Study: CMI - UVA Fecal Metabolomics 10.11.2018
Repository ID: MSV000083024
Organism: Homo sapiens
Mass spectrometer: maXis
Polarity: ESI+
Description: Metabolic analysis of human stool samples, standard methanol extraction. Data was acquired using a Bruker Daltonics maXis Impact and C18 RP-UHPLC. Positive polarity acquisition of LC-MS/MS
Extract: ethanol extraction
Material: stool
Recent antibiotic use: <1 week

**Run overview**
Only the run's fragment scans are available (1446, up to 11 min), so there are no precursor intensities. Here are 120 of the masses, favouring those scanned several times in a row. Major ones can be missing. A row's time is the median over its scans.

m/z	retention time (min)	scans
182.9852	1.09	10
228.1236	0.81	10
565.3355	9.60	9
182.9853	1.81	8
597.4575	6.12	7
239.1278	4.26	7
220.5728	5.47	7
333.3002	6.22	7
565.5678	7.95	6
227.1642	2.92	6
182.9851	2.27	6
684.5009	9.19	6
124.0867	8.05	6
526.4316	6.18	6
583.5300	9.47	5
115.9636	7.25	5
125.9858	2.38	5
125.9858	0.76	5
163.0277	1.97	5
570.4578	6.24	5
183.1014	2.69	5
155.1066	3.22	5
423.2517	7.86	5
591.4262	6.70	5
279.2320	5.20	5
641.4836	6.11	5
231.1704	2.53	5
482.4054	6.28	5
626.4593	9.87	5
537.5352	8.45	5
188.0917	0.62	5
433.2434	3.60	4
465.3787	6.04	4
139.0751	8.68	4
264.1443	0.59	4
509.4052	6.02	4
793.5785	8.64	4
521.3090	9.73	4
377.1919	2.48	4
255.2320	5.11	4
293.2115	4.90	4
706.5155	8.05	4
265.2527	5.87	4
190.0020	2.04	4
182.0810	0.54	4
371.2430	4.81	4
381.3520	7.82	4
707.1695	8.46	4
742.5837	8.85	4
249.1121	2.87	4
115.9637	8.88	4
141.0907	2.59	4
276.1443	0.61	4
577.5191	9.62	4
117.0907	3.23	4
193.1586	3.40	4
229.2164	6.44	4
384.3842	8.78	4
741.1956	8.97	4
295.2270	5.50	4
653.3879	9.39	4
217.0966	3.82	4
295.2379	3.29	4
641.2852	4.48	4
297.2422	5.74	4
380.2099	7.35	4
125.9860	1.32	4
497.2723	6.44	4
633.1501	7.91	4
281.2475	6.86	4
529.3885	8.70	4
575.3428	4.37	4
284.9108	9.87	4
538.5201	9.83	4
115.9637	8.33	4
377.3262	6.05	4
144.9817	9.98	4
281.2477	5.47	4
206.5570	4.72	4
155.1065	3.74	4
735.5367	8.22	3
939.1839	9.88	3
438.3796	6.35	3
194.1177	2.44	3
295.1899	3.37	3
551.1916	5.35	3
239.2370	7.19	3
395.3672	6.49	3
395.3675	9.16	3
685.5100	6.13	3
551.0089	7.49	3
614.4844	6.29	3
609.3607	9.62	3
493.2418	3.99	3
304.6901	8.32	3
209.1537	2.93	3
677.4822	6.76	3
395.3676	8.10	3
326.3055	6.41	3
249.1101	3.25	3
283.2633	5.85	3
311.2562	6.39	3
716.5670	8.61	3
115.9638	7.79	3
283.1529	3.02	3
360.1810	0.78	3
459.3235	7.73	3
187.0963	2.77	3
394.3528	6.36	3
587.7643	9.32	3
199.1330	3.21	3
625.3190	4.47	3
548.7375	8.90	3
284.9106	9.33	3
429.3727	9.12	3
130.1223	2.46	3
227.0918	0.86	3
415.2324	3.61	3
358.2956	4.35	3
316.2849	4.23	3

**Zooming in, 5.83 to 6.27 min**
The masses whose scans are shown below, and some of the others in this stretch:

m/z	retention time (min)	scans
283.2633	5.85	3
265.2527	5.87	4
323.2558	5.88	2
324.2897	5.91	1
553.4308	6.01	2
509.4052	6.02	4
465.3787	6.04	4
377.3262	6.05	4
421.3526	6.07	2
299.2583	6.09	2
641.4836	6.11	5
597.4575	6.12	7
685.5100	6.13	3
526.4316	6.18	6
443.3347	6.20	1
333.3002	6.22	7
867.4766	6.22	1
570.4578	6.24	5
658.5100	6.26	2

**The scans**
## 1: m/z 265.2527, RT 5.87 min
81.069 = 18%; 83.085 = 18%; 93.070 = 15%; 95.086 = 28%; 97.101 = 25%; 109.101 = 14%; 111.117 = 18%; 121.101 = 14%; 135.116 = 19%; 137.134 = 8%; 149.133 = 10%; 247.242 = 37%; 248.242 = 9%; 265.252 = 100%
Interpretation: Composition C18H33O+; not identified further. Likely class: Fatty Acyls.
Peak formulas, by exact mass:
265.252 = precursor
247.242 = C18H31+
149.133 = C11H17+
135.116 = C10H15+
121.101 = C9H13+
111.117 = C8H15+
109.101 = C8H13+
97.101 = C7H13+
95.086 = C7H11+
93.070 = C7H9+
83.085 = C6H11+
81.069 = C6H9+

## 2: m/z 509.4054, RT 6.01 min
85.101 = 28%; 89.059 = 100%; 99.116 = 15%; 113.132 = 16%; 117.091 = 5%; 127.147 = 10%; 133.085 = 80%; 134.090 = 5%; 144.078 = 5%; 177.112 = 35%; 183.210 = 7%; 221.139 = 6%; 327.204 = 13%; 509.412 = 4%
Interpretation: Ion C27H57O8+, likely [M+H]+ of C27H56O8; structure open. Likely class: Organooxygen compounds.
Peak formulas, by exact mass:
183.210 = C13H27+
127.147 = C9H19+
117.091 = C6H13O2+
113.132 = C8H17+
99.116 = C7H15+
85.101 = C6H13+
Chance of each structure for C27H56O8 [M+H]+:
CCCCCCCCCCCCCOCCOCCOCCOCCOCCOCCOCCO (0.13)
CC(C)CCCCCCCCCCOCCOCCOCCOCCOCCOCCOCCO (0.09)
other (0.78)

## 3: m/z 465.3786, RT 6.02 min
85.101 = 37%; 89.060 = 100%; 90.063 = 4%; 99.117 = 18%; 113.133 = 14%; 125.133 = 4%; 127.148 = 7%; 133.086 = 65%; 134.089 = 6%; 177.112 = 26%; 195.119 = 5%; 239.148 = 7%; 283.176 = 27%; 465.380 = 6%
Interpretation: Ion C25H53O7+, likely [M+H]+ of C25H52O7; structure open. Likely class: Organooxygen compounds.
Peak formulas, by exact mass:
465.380 = precursor
239.148 = C10H23O6+
127.148 = C9H19+
125.133 = C9H17+
113.133 = C8H17+
99.117 = C7H15+
85.101 = C6H13+

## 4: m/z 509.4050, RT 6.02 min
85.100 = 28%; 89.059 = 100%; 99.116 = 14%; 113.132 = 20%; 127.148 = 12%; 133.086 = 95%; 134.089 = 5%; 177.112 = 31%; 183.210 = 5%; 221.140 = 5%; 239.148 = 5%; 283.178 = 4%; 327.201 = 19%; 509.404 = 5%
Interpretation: Ion C27H57O8+, likely [M+H]+ of C27H56O8; structure open. Likely class: Organooxygen compounds.
Peak formulas, by exact mass:
509.404 = precursor
327.201 = C14H31O8+
239.148 = C10H23O6+
183.210 = C13H27+
127.148 = C9H19+
113.132 = C8H17+
99.116 = C7H15+
85.100 = C6H13+
Chance of each structure for C27H56O8 [M+H]+:
CCCCCCCCCCCCCOCCOCCOCCOCCOCCOCCOCCO (0.13)
CC(C)CCCCCCCCCCOCCOCCOCCOCCOCCOCCOCCO (0.09)
other (0.78)

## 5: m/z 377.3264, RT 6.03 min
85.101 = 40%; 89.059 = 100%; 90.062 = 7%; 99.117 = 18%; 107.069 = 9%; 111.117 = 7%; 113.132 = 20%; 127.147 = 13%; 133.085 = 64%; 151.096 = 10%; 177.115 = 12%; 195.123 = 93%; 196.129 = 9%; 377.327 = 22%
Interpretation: Ion C21H45O5+, likely [M+H]+ of C21H44O5; structure open. Likely class: Organooxygen compounds.
Peak formulas, by exact mass:
377.327 = precursor
195.123 = C8H19O5+
151.096 = C6H15O4+
127.147 = C9H19+
113.132 = C8H17+
111.117 = C8H15+
107.069 = C4H11O3+
99.117 = C7H15+
85.101 = C6H13+
Chance of each structure for C21H44O5 [M+H]+:
2-[2-[2-(2-tridecoxyethoxy)ethoxy]ethoxy]ethanol, CCCCCCCCCCCCCOCCOCCOCCOCCO (0.43)
2-[2-[2-[2-(11-methyldodecoxy)ethoxy]ethoxy]ethoxy]ethanol, CC(C)CCCCCCCCCCOCCOCCOCCOCCO (0.05)
other (0.52)

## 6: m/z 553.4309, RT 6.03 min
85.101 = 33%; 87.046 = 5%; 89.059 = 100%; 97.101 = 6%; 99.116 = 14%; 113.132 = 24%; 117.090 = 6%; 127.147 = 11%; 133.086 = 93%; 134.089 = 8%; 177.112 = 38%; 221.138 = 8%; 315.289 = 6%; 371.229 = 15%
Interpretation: Ion C29H61O9+, likely [M+H]+ of C29H60O9; structure open. Likely class: Organooxygen compounds.
Peak formulas, by exact mass:
315.289 = C19H39O3+
221.138 = C10H21O5+
177.112 = C8H17O4+
133.086 = C6H13O3+
127.147 = C9H19+
113.132 = C8H17+
99.116 = C7H15+
97.101 = C7H13+
89.059 = C4H9O2+
85.101 = C6H13+
Chance of each structure for C29H60O9 [M+H]+:
CCCCCCCCCCCCCOCCOCCOCCOCCOCCOCCOCCOCCO (0.36)
CC(C)CCCCCCCCCCOCCOCCOCCOCCOCCOCCOCCOCCO (0.05)
other (0.59)

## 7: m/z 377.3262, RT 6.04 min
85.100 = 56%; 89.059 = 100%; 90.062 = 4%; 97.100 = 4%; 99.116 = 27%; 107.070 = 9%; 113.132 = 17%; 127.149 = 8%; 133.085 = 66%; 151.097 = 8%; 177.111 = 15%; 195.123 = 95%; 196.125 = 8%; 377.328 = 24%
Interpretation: Ion C21H45O5+, likely [M+H]+ of C21H44O5; structure open. Likely class: Organooxygen compounds.
Peak formulas, by exact mass:
377.328 = precursor
195.123 = C8H19O5+
127.149 = C9H19+
113.132 = C8H17+
107.070 = C4H11O3+
99.116 = C7H15+
97.100 = C7H13+
85.100 = C6H13+
Chance of each structure for C21H44O5 [M+H]+:
2-[2-[2-(2-tridecoxyethoxy)ethoxy]ethoxy]ethanol, CCCCCCCCCCCCCOCCOCCOCCOCCO (0.43)
2-[2-[2-[2-(11-methyldodecoxy)ethoxy]ethoxy]ethoxy]ethanol, CC(C)CCCCCCCCCCOCCOCCOCCOCCO (0.05)
other (0.52)

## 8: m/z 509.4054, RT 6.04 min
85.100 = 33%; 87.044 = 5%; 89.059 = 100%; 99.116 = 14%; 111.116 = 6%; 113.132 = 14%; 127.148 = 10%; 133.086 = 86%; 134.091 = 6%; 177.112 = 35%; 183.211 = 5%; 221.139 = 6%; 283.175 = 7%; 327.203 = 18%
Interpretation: Ion C27H57O8+, likely [M+H]+ of C27H56O8; structure open. Likely class: Organooxygen compounds.
Peak formulas, by exact mass:
283.175 = C12H27O7+
183.211 = C13H27+
127.148 = C9H19+
113.132 = C8H17+
111.116 = C8H15+
99.116 = C7H15+
87.044 = C4H7O2+
85.100 = C6H13+
Chance of each structure for C27H56O8 [M+H]+:
CCCCCCCCCCCCCOCCOCCOCCOCCOCCOCCOCCO (0.13)
CC(C)CCCCCCCCCCOCCOCCOCCOCCOCCOCCOCCO (0.09)
other (0.78)

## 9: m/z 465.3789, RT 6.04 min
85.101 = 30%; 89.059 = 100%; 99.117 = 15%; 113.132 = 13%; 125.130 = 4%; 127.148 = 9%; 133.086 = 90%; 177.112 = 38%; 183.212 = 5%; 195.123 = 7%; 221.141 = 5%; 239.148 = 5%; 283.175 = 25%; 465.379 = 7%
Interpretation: Ion C25H53O7+, likely [M+H]+ of C25H52O7; structure open. Likely class: Organooxygen compounds.
Peak formulas, by exact mass:
465.379 = precursor
283.175 = C12H27O7+
239.148 = C10H23O6+
195.123 = C8H19O5+
127.148 = C9H19+
113.132 = C8H17+
99.117 = C7H15+
85.101 = C6H13+

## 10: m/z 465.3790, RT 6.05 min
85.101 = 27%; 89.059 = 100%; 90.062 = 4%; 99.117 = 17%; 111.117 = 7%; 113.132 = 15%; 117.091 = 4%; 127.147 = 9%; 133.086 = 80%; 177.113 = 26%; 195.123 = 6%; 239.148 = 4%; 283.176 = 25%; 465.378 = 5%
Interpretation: Ion C25H53O7+, likely [M+H]+ of C25H52O7; structure open. Likely class: Organooxygen compounds.
Peak formulas, by exact mass:
465.378 = precursor
239.148 = C10H23O6+
195.123 = C8H19O5+
127.147 = C9H19+
113.132 = C8H17+
111.117 = C8H15+
99.117 = C7H15+
85.101 = C6H13+

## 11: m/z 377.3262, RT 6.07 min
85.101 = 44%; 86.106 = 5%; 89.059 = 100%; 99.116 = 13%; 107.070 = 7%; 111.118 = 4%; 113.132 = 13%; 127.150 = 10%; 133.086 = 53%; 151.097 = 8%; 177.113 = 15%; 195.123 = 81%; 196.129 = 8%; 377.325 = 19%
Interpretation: Ion C21H45O5+, likely [M+H]+ of C21H44O5; structure open. Likely class: Organooxygen compounds.
Peak formulas, by exact mass:
377.325 = precursor
195.123 = C8H19O5+
151.097 = C6H15O4+
113.132 = C8H17+
107.070 = C4H11O3+
99.116 = C7H15+
85.101 = C6H13+
Chance of each structure for C21H44O5 [M+H]+:
2-[2-[2-(2-tridecoxyethoxy)ethoxy]ethoxy]ethanol, CCCCCCCCCCCCCOCCOCCOCCOCCO (0.43)
2-[2-[2-[2-(11-methyldodecoxy)ethoxy]ethoxy]ethoxy]ethanol, CC(C)CCCCCCCCCCOCCOCCOCCOCCO (0.05)
other (0.52)

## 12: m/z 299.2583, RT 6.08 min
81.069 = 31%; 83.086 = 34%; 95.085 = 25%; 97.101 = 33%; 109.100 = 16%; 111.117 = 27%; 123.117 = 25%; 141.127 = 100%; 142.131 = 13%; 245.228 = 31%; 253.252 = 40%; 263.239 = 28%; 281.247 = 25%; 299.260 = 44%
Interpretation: Composition C18H35O3+; not identified further. Likely class: Fatty Acyls.
Peak formulas, by exact mass:
299.260 = precursor
281.247 = C18H33O2+
253.252 = C17H33O+
141.127 = C9H17O+
123.117 = C9H15+
111.117 = C8H15+
109.100 = C8H13+
97.101 = C7H13+
95.085 = C7H11+
83.086 = C6H11+
81.069 = C6H9+

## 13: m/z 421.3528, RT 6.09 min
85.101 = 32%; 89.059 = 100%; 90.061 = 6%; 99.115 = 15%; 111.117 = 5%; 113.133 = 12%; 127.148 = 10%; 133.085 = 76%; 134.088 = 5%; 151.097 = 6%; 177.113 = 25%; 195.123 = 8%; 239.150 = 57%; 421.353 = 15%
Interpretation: Ion C23H49O6+, likely [M+H]+ of C23H48O6; structure open. Likely class: Organooxygen compounds.
Peak formulas, by exact mass:
421.353 = precursor
195.123 = C8H19O5+
127.148 = C9H19+
113.133 = C8H17+
111.117 = C8H15+
85.101 = C6H13+
Chance of each structure for C23H48O6 [M+H]+:
2-[2-[2-[2-(2-tridecoxyethoxy)ethoxy]ethoxy]ethoxy]ethanol, CCCCCCCCCCCCCOCCOCCOCCOCCOCCO (0.46)
CC(C)CC(C)CC(C)CC(C)COCCOCCOCCOCCOCCO (0.04)
CC(C)CC(C)CCCC(C)CCOCCOCCOCCOCCOCCO (0.03)
other (0.47)

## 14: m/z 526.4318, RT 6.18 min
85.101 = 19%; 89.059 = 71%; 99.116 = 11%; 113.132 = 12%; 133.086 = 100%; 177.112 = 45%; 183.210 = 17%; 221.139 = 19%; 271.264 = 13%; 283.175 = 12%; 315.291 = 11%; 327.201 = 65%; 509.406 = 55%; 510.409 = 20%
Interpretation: Ion C27H60NO8+, likely [M+NH4]+ of C27H56O8; structure open. Likely class: Organooxygen compounds.
Peak formulas, by exact mass:
327.201 = C14H31O8+
283.175 = C12H27O7+
183.210 = C13H27+
113.132 = C8H17+
99.116 = C7H15+
85.101 = C6H13+
Chance of each structure for C27H56O8 [M+NH4]+:
CCCCCCCCCCCCCOCCOCCOCCOCCOCCOCCOCCO (0.19)
CCCCCCCCCCCC(C)OCCOCCOCCOCCOCCOCCOCCO (in silico) (0.10)
other (0.71)

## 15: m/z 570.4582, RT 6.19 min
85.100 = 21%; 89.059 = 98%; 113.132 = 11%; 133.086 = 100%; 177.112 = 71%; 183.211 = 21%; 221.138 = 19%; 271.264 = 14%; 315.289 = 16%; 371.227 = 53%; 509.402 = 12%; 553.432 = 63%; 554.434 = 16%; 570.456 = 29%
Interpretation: Ion C29H64NO9+, likely [M+NH4]+ of C29H60O9; structure open. Likely class: Organooxygen compounds.
Peak formulas, by exact mass:
570.456 = precursor
553.432 = C29H61O9+
371.227 = C16H35O9+
221.138 = C10H21O5+
183.211 = C13H27+
177.112 = C8H17O4+
133.086 = C6H13O3+
113.132 = C8H17+
89.059 = C4H9O2+
85.100 = C6H13+
Chance of each structure for C29H60O9 [M+NH4]+:
CCCCCCCCCCCCCOCCOCCOCCOCCOCCOCCOCCOCCO (0.33)
CC(C)CCCCCCCCCCOCCOCCOCCOCCOCCOCCOCCOCCO (0.07)
other (0.60)

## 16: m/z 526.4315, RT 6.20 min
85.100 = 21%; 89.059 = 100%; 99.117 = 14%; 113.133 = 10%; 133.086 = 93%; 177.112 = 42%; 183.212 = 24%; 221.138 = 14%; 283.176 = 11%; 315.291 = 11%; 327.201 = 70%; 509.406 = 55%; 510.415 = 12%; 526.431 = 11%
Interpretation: Ion C27H60NO8+, likely [M+NH4]+ of C27H56O8; structure open. Likely class: Organooxygen compounds.
Peak formulas, by exact mass:
526.431 = precursor
327.201 = C14H31O8+
113.133 = C8H17+
99.117 = C7H15+
85.100 = C6H13+

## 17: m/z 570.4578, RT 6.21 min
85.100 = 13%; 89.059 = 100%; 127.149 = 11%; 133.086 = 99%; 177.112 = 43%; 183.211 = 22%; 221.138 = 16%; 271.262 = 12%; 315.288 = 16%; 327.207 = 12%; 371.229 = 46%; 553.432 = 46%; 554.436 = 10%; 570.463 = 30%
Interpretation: Ion C29H64NO9+, likely [M+NH4]+ of C29H60O9; structure open. Likely class: Organooxygen compounds.
Peak formulas, by exact mass:
570.463 = precursor
271.262 = C17H35O2+
221.138 = C10H21O5+
183.211 = C13H27+
177.112 = C8H17O4+
133.086 = C6H13O3+
127.149 = C9H19+
89.059 = C4H9O2+
85.100 = C6H13+
Chance of each structure for C29H60O9 [M+NH4]+:
CCCCCCCCCCCCCOCCOCCOCCOCCOCCOCCOCCOCCO (0.33)
CC(C)CCCCCCCCCCOCCOCCOCCOCCOCCOCCOCCOCCO (0.07)
other (0.60)

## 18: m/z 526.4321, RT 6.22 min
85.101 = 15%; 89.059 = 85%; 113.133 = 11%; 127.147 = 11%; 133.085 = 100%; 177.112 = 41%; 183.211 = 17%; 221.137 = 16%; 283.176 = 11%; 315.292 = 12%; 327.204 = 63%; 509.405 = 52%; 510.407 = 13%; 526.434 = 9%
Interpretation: Ion C27H60NO8+, likely [M+NH4]+ of C27H56O8; structure open. Likely class: Organooxygen compounds.
Peak formulas, by exact mass:
526.434 = precursor
509.405 = C27H57O8+
183.211 = C13H27+
127.147 = C9H19+
85.101 = C6H13+
Chance of each structure for C27H56O8 [M+NH4]+:
CCCCCCCCCCCCCOCCOCCOCCOCCOCCOCCOCCO (0.19)
CCCCCCCCCCCC(C)OCCOCCOCCOCCOCCOCCOCCO (in silico) (0.10)
other (0.71)

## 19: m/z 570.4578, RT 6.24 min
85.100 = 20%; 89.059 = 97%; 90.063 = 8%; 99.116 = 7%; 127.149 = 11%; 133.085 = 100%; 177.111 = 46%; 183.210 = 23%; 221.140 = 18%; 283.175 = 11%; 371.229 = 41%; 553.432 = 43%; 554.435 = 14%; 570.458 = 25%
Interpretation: Ion C29H64NO9+, likely [M+NH4]+ of C29H60O9; structure open. Likely class: Organooxygen compounds.
Peak formulas, by exact mass:
570.458 = precursor
283.175 = C12H27O7+
221.140 = C13H19NO2+•
183.210 = C13H27+
177.111 = C8H17O4+
133.085 = C6H13O3+
127.149 = C9H19+
89.059 = C4H9O2+
85.100 = C6H13+
Chance of each structure for C29H60O9 [M+NH4]+:
CCCCCCCCCCCCCOCCOCCOCCOCCOCCOCCOCCOCCO (0.33)
CC(C)CCCCCCCCCCOCCOCCOCCOCCOCCOCCOCCOCCO (0.07)
other (0.60)

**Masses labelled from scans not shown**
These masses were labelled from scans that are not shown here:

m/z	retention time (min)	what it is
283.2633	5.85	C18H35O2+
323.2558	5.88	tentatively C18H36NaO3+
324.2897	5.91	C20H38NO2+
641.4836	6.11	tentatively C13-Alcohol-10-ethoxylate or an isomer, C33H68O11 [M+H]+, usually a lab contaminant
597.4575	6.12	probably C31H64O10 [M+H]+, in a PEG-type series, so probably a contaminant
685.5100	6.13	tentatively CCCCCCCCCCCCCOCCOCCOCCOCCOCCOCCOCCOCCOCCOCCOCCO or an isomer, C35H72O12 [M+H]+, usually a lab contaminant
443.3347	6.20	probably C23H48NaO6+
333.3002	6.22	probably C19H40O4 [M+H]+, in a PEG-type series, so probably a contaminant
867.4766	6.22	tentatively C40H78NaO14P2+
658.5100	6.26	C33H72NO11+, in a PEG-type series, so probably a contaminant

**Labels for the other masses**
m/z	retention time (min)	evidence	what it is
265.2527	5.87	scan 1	C18H33O+
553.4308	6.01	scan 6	probably C29H60O9 [M+H]+, in a PEG-type series, so probably a contaminant
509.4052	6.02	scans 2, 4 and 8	probably C27H56O8 [M+H]+, in a PEG-type series, so probably a contaminant
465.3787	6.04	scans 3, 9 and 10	probably C25H52O7 [M+H]+, in a PEG-type series, so probably a contaminant
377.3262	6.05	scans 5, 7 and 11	probably C21H44O5 [M+H]+, in a PEG-type series, so probably a contaminant
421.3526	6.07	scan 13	probably C23H48O6 [M+H]+, in a PEG-type series, so probably a contaminant
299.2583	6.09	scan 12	C18H35O3+
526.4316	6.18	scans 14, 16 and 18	probably C27H56O8 [M+NH4]+, in a PEG-type series, so probably a contaminant
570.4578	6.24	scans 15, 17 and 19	probably C29H60O9 [M+NH4]+, in a PEG-type series, so probably a contaminant